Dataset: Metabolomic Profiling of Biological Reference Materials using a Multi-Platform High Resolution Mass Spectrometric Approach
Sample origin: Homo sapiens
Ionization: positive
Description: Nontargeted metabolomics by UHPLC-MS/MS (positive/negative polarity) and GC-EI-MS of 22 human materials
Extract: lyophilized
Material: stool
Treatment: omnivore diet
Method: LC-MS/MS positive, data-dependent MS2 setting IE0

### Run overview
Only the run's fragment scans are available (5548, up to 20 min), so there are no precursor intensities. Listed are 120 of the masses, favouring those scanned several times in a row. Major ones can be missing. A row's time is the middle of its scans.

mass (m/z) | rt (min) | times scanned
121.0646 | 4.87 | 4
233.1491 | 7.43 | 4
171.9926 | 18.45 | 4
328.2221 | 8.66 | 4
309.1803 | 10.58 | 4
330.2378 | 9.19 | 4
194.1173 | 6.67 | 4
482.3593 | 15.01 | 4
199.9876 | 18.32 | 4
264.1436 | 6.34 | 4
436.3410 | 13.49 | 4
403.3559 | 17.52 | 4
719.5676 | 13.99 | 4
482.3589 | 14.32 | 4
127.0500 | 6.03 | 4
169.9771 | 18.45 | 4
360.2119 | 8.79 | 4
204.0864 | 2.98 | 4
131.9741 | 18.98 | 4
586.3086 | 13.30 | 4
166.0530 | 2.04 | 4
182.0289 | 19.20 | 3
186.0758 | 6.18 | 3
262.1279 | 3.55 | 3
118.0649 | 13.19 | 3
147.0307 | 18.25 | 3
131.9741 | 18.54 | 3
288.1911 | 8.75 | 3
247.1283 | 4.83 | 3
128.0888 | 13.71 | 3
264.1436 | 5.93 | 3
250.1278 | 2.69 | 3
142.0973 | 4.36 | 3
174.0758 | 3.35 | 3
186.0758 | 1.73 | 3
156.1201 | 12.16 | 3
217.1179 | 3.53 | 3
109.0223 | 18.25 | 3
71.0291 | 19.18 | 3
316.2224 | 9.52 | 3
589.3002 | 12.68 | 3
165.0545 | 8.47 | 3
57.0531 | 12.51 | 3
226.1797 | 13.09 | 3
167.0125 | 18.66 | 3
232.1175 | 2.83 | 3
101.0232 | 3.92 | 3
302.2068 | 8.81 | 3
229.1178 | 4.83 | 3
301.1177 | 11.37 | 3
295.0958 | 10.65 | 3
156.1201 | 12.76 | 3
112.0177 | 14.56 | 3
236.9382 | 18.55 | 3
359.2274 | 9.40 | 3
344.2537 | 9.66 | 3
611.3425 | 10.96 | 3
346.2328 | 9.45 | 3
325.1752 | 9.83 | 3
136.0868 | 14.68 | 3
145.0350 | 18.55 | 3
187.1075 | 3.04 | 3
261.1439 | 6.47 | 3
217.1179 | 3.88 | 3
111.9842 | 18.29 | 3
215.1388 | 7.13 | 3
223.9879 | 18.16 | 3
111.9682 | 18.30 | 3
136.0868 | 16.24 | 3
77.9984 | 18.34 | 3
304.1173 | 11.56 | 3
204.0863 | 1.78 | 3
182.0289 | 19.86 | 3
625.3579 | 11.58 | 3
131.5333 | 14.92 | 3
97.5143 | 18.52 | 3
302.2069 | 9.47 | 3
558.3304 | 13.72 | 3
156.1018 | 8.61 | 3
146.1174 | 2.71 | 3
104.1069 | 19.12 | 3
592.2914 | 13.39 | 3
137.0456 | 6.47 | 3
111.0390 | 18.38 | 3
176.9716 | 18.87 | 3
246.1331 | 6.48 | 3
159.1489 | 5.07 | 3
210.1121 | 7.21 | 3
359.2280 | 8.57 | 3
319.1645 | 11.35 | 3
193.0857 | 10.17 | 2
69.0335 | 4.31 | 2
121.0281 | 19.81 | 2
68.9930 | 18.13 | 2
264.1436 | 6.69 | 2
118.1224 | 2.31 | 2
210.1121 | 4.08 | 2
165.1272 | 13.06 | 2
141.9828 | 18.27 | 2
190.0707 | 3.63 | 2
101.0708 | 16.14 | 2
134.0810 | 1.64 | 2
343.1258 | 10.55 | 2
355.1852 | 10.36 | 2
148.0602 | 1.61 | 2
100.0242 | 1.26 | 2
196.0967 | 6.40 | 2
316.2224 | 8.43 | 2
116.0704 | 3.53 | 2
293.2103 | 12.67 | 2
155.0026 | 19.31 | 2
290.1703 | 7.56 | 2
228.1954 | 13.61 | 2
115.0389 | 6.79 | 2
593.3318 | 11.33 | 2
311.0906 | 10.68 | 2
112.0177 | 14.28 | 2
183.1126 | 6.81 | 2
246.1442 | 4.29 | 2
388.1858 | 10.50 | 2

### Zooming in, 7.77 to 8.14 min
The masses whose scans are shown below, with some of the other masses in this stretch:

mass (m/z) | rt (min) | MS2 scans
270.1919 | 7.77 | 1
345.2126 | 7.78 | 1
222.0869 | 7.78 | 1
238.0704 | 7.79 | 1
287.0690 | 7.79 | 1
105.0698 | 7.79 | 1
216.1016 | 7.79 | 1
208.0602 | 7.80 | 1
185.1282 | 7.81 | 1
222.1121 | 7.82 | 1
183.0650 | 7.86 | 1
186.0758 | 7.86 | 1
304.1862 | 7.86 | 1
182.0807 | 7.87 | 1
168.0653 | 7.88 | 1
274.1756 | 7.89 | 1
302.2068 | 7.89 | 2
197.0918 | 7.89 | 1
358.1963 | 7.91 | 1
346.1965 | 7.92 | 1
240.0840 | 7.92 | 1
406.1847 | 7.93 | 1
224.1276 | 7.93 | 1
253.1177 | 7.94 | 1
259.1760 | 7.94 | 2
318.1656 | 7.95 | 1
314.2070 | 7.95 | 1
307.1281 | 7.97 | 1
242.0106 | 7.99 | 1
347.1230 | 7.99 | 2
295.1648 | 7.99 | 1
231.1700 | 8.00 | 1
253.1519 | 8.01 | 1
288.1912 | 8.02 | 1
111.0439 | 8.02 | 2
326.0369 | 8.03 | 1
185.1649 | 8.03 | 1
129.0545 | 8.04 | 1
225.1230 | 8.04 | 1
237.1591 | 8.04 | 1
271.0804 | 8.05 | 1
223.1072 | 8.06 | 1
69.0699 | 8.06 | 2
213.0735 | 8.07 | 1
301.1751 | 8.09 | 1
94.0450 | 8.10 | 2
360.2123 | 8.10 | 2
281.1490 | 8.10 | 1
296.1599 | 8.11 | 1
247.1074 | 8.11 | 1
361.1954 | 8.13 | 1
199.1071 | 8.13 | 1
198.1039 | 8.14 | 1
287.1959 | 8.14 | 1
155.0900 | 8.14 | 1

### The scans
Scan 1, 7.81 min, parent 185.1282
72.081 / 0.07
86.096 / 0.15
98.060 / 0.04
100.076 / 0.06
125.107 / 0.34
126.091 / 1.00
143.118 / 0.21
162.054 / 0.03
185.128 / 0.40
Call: Composition C9H17N2O2+; not identified further.
Peaks:
185.128: precursor
143.118: C7H15N2O+
126.091: C7H12NO+
125.107: C7H13N2+
100.076: C5H10NO+
98.060: C5H8NO+
86.096: C5H12N+
72.081: C4H10N+

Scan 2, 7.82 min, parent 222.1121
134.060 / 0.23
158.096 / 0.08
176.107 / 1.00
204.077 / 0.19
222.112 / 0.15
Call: Ion C12H16NO3+, likely [M+H]+ of C12H15NO3; structure open.
Peaks:
222.112: precursor
176.107: C11H14NO+
158.096: C11H12N+
134.060: C8H8NO+

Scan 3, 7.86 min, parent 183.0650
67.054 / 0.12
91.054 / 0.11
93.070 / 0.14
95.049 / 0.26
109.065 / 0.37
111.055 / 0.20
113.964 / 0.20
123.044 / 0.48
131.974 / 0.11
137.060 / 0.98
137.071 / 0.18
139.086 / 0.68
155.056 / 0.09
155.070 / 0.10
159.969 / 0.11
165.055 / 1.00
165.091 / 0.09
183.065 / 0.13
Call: Composition C9H11O4+; not identified further.
Peaks:
183.065: precursor
165.055: C9H9O3+
155.070: C8H11O3+
137.060: C8H9O2+
123.044: C7H7O2+
109.065: C7H9O+
95.049: C6H7O+
93.070: C7H9+
91.054: C7H7+
67.054: C5H7+

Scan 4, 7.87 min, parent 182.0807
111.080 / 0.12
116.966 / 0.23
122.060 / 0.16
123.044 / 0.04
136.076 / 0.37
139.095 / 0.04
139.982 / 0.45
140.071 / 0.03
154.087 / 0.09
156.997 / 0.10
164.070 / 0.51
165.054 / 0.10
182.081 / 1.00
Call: Composition C9H12NO3+; not identified further.
Peaks:
182.081: precursor
165.054: C9H9O3+
164.070: C9H10NO2+
154.087: C8H12NO2+
140.071: C7H10NO2+
136.076: C8H10NO+
123.044: C7H7O2+
122.060: C7H8NO+
111.080: C7H11O+

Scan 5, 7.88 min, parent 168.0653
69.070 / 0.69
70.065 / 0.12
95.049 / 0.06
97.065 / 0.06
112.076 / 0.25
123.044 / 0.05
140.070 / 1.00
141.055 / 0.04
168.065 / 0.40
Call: Composition C8H10NO3+; not identified further.
Peaks:
168.065: precursor
140.070: C7H10NO2+
123.044: C7H7O2+
112.076: C6H10NO+
97.065: C6H9O+
95.049: C6H7O+
70.065: C4H8N+
69.070: C5H9+

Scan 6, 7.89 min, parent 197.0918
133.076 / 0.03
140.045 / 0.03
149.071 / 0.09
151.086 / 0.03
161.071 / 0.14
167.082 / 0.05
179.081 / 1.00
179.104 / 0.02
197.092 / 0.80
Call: Composition C9H13N2O3+; not identified further.
Peaks:
197.092: precursor
179.081: C9H11N2O2+
167.082: C8H11N2O2+
161.071: C9H9N2O+
149.071: C8H9N2O+

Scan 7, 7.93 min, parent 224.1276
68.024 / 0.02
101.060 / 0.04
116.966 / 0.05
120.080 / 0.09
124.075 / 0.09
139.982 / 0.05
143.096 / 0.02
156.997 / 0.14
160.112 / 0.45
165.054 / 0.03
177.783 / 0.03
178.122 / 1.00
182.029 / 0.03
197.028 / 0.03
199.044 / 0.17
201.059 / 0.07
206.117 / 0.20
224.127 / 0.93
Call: Composition C12H18NO3+; not identified further. Class: Carboxylic acids and derivatives.
Peaks:
224.127: precursor
206.117: C12H16NO2+
178.122: C11H16NO+
160.112: C11H14N+
124.075: C7H10NO+
120.080: C8H10N+

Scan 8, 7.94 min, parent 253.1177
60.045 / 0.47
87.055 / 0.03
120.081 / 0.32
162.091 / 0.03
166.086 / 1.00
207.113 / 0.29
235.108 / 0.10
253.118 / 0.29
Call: Level 3: C12H16N2O4 | [M+H]+ | Ser-phe or isomer | NC(CO)C(=O)NC(Cc1ccccc1)C(=O)O.
Peaks:
253.118: precursor
235.108: C12H15N2O3+
207.113: C11H15N2O2+
166.086: C9H12NO2+
162.091: C10H12NO+
120.081: C8H10N+
87.055: C3H7N2O+
60.045: C2H6NO+

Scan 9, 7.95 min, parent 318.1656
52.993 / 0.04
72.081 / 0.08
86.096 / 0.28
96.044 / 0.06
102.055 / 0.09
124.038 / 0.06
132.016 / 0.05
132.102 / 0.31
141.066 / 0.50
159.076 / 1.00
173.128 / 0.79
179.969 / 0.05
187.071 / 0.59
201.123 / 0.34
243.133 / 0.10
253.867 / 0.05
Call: Ion C13H24N3O6+, likely [M+H]+ of C13H23N3O6; structure open.
Peaks:
243.133: C11H19N2O4+
201.123: C9H17N2O3+
187.071: C7H11N2O4+
173.128: C8H17N2O2+
159.076: C6H11N2O3+
141.066: C6H9N2O2+
132.102: C6H14NO2+
124.038: C6H6NO2+
102.055: C4H8NO2+
96.044: C5H6NO+
86.096: C5H12N+
72.081: C4H10N+

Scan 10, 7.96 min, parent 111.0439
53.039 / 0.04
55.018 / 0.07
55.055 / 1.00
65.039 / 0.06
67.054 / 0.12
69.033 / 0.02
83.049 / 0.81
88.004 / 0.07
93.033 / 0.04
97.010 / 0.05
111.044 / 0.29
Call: Ion C6H7O2+, likely [M+H]+ of C6H6O2; structure open.
Chance of each structure for C6H6O2 [M+H]+:
0.22 2-Furanacetaldehyde, O=CCc1ccco1
0.05 Hydroquinone, Oc1ccc(O)cc1
0.04 Resorcinol, Oc1cccc(O)c1
0.03 2-(furan-3-yl)acetaldehyde, O=CCc1ccoc1
0.66 not listed
Peaks:
111.044: precursor
93.033: C6H5O+
83.049: C5H7O+
67.054: C5H7+
65.039: C5H5+
55.055: C4H7+
55.018: C3H3O+
53.039: C4H5+

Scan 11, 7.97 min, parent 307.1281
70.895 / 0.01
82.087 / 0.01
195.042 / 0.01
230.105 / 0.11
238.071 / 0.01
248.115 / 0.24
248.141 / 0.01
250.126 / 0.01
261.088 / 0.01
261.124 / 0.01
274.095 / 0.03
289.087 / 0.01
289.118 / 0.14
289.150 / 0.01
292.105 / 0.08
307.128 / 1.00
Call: Best ion formula, uncertain: C15H19N2O5+.
Peaks:
307.128: precursor
292.105: C14H16N2O5+•
289.118: C15H17N2O4+
274.095: C14H14N2O4+•
248.115: C13H16N2O3+•
230.105: C13H14N2O2+•

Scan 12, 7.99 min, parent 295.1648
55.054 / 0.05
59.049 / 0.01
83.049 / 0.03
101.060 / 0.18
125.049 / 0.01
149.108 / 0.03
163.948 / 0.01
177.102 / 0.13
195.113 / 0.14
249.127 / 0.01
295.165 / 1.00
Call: Composition C15H23N2O4+; not identified further.
Peaks:
295.165: precursor
195.113: C10H15N2O2+
177.102: C10H13N2O+
149.108: C9H13N2+
101.060: C5H9O2+
83.049: C5H7O+
55.054: C4H7+

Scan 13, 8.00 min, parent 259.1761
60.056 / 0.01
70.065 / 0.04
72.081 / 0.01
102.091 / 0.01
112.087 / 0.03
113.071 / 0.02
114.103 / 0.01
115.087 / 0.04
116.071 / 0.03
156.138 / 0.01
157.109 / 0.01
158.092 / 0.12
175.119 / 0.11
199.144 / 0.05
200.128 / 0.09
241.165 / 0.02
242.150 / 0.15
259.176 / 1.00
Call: [M+H]+ of Arg-C5:0 (C11H22N4O3); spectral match. C(CCC)C(=O)NC(CCCNC(=N)N)C(=O)O.
Peaks:
259.176: precursor
242.150: C11H20N3O3+
241.165: C11H21N4O2+
200.128: C10H18NO3+ from *CCCC(NC(=O)CCCC)C(=O)O
199.144: C10H19N2O2+
175.119: C6H15N4O2+ from *NC(CCCNC(=N)N)C(=O)O
158.092: C6H12N3O2+ from *C(CCCNC(=N)N)C(=O)O
157.109: C6H13N4O+
156.138: C9H18NO+
116.071: C5H10NO2+
115.087: C5H11N2O+
114.103: C5H12N3+
113.071: C5H9N2O+
112.087: C5H10N3+
102.091: C5H12NO+ from *NC(=O)CCCC
72.081: C4H10N+
70.065: C4H8N+

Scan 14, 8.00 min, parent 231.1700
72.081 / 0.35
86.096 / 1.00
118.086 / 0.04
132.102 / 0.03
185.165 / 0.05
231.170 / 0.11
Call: [M+H]+ of C11H22N2O3; a weak lead is H-Ile-Val-OH, CCC(C)C(N)C(=O)NC(C(=O)O)C(C)C or something close to it. Class: Carboxylic acids and derivatives.
Chance of each structure for C11H22N2O3 [M+H]+:
0.39 H-Ile-Val-OH, CCC(C)C(N)C(=O)NC(C(=O)O)C(C)C
0.06 Leucylvaline, CC(C)CC(N)C(=O)NC(C(=O)O)C(C)C
0.55 not listed
Peaks:
231.170: precursor
185.165: C10H21N2O+
118.086: C5H12NO2+
86.096: C5H12N+
72.081: C4H10N+

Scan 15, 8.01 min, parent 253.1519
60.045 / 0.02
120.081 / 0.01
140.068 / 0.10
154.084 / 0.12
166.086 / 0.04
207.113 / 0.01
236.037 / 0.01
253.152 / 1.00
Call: Elutes with scan 14, and the two masses fit one molecule, C11H22N2O3, as [M+H]+ there and [M+Na]+ here. So this ion is probably C11H22N2NaO3+.
Peaks:
253.152: precursor
166.086: C9H12NO2+
154.084: C6H13NNaO2+
140.068: C5H11NNaO2+
120.081: C8H10N+
60.045: C2H6NO+

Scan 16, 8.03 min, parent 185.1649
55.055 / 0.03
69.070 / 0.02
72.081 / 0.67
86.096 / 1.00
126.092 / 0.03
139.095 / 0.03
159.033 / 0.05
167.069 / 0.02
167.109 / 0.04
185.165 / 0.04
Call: Composition C10H21N2O+; not identified further. Class: Carboxylic acids and derivatives.
Peaks:
185.165: precursor
86.096: C5H12N+
72.081: C4H10N+

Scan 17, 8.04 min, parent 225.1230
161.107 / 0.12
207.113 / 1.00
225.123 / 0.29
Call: Ion C11H17N2O3+, likely [M+H]+ of C11H16N2O3; structure open.
Peaks:
225.123: precursor
207.113: C11H15N2O2+
161.107: C10H13N2+

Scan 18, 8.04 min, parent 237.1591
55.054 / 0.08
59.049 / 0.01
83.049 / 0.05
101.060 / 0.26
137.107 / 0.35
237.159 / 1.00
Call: Composition C13H21N2O2+; not identified further.
Peaks:
237.159: precursor
137.107: C8H13N2+
101.060: C5H9O2+
83.049: C5H7O+
55.054: C4H7+

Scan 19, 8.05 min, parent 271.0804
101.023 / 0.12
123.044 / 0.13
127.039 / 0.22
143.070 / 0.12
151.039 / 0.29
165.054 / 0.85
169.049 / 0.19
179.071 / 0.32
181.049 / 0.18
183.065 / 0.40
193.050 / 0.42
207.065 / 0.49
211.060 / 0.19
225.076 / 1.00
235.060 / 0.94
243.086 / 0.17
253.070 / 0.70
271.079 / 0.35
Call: Ion C12H15O7+, likely [M+H]+ of C12H14O7; structure open.
Peaks:
271.079: precursor
253.070: C12H13O6+
243.086: C11H15O6+
235.060: C12H11O5+
225.076: C11H13O5+
211.060: C10H11O5+
207.065: C11H11O4+
193.050: C10H9O4+
183.065: C9H11O4+
181.049: C9H9O4+
179.071: C10H11O3+
169.049: C8H9O4+
165.054: C9H9O3+
151.039: C8H7O3+
143.070: C7H11O3+
127.039: C6H7O3+
123.044: C7H7O2+
101.023: C4H5O3+

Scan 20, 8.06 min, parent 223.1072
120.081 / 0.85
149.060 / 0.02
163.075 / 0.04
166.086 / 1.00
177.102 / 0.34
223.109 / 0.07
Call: Putatively Glycyl-L-phenylalanine (C11H14N2O3, [M+H]+): NCC(=O)NC(Cc1ccccc1)C(=O)O.
Peaks:
223.109: precursor
177.102: C10H13N2O+
166.086: C9H12NO2+ from *NC(Cc1ccccc1)C(=O)O
149.060: C9H9O2+ from *C(Cc1ccccc1)C(=O)O
120.081: C8H10N+ phenylalanine immonium

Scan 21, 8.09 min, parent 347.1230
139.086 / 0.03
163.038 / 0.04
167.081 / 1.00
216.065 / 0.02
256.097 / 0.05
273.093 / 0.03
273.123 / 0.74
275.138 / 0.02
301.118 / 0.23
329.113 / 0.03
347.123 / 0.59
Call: Ion C17H19N2O6+, likely [M+H]+ of C17H18N2O6; structure open.
Peaks:
347.123: precursor
301.118: C16H17N2O4+
273.123: C15H17N2O3+
256.097: C15H14NO3+
167.081: C8H11N2O2+
163.038: C9H7O3+

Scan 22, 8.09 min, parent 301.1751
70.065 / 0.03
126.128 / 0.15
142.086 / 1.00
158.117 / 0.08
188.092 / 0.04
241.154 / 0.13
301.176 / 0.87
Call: Ion C14H25N2O5+, likely [M+H]+ of C14H24N2O5; structure open.
Chance of each structure for C14H24N2O5 [M+H]+:
0.13 CC(C)CC(NC(C)C(=O)N1CCCC1C(=O)O)C(=O)O
0.87 not listed
Peaks:
301.176: precursor
241.154: C12H21N2O3+
188.092: C8H14NO4+
158.117: C8H16NO2+
142.086: C7H12NO2+
126.128: C8H16N+

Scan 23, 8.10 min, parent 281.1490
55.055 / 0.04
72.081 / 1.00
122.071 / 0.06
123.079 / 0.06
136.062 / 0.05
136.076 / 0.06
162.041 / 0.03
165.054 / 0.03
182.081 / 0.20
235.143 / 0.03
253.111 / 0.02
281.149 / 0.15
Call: Level 2: Val-Tyr | C14H20N2O4 | [M+H]+ | CC(C)C(N)C(=O)NC(Cc1ccc(O)cc1)C(=O)O.
Peaks:
281.149: precursor
235.143: C13H19N2O2+
182.081: C9H12NO3+ from *NC(Cc1ccc(O)cc1)C(=O)O
165.054: C9H9O3+ from *C(Cc1ccc(O)cc1)C(=O)O
136.076: C8H10NO+ tyrosine immonium
72.081: C4H10N+ valine immonium
55.055: C4H7+

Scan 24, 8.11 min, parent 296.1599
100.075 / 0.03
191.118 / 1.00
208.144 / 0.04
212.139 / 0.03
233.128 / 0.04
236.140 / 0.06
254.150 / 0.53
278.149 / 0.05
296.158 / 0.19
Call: Best ion formula, uncertain: C14H22N3O4+.
Peaks:
296.158: precursor
278.149: C14H20N3O3+
254.150: C12H20N3O3+
236.140: C12H18N3O2+
191.118: C11H15N2O+

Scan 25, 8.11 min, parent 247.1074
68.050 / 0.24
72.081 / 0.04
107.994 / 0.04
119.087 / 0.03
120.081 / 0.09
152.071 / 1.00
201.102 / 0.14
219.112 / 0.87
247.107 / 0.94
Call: Composition C13H15N2O3+; not identified further.
Peaks:
247.107: precursor
219.112: C12H15N2O2+
201.102: C12H13N2O+
152.071: C8H10NO2+
120.081: C8H10N+
68.050: C4H6N+

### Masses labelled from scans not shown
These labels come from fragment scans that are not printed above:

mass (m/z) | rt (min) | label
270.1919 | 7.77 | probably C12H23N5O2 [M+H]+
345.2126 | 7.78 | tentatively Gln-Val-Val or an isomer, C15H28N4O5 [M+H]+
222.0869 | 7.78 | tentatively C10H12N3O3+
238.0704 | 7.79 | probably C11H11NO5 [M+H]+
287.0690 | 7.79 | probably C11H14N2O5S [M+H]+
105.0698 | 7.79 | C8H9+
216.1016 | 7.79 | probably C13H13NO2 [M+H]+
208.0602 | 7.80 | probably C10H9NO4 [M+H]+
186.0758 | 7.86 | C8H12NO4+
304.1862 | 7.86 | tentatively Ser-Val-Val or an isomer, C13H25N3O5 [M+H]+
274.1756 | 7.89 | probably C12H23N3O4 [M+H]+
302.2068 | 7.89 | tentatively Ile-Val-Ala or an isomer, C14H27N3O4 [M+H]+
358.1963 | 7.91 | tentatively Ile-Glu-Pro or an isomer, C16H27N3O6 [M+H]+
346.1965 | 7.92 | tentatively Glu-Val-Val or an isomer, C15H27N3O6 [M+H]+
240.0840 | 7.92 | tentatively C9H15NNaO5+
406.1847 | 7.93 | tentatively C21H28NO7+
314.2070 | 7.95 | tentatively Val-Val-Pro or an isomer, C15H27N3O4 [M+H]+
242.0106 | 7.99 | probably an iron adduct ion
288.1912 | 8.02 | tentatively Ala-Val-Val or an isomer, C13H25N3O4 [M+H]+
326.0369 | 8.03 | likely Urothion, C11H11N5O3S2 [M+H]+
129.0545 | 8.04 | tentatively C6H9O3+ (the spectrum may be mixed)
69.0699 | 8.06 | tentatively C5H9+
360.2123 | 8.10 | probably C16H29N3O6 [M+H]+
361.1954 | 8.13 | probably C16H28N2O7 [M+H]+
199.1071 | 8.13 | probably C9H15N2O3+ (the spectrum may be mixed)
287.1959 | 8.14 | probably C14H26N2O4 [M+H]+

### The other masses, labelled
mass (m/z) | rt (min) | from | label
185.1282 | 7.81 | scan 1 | C9H17N2O2+
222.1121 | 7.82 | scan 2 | probably C12H15NO3 [M+H]+
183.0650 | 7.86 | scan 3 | C9H11O4+
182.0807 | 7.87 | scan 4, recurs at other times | C9H12NO3+ (perhaps background, or a peak's tail)
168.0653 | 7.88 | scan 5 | C8H10NO3+
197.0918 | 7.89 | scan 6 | C9H13N2O3+
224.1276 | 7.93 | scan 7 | C12H18NO3+
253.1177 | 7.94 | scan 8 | tentatively Ser-phe or an isomer, C12H16N2O4 [M+H]+
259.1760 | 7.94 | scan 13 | putatively Arg-C5:0, C11H22N4O3 [M+H]+
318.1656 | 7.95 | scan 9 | probably C13H23N3O6 [M+H]+
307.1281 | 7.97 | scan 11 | tentatively C15H19N2O5+
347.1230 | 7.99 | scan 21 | probably C17H18N2O6 [M+H]+
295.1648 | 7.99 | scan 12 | C15H23N2O4+
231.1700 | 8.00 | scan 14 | tentatively H-Ile-Val-OH or an isomer, C11H22N2O3 [M+H]+
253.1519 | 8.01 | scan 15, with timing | probably [M+Na]+ of the molecule that gives 231.1700 (tentatively H-Ile-Val-OH or an isomer)
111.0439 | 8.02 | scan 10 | probably C6H6O2 [M+H]+
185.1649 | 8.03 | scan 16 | C10H21N2O+
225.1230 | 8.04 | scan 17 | probably C11H16N2O3 [M+H]+
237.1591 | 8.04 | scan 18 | C13H21N2O2+
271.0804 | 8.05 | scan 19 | probably C12H14O7 [M+H]+
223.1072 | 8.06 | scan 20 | putatively Glycyl-L-phenylalanine, C11H14N2O3 [M+H]+
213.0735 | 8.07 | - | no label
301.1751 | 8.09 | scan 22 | probably C14H24N2O5 [M+H]+
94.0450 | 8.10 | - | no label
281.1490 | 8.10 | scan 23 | putatively Val-Tyr, C14H20N2O4 [M+H]+
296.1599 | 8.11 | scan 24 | tentatively C14H22N3O4+
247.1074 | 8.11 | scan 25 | C13H15N2O3+
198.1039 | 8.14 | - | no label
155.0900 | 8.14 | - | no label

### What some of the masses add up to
- At 8.00 min, 2 masses probably come from one molecule, tentatively H-Ile-Val-OH or an isomer (C11H22N2O3): 231.1700 [M+H]+ and 253.1519 [M+Na]+.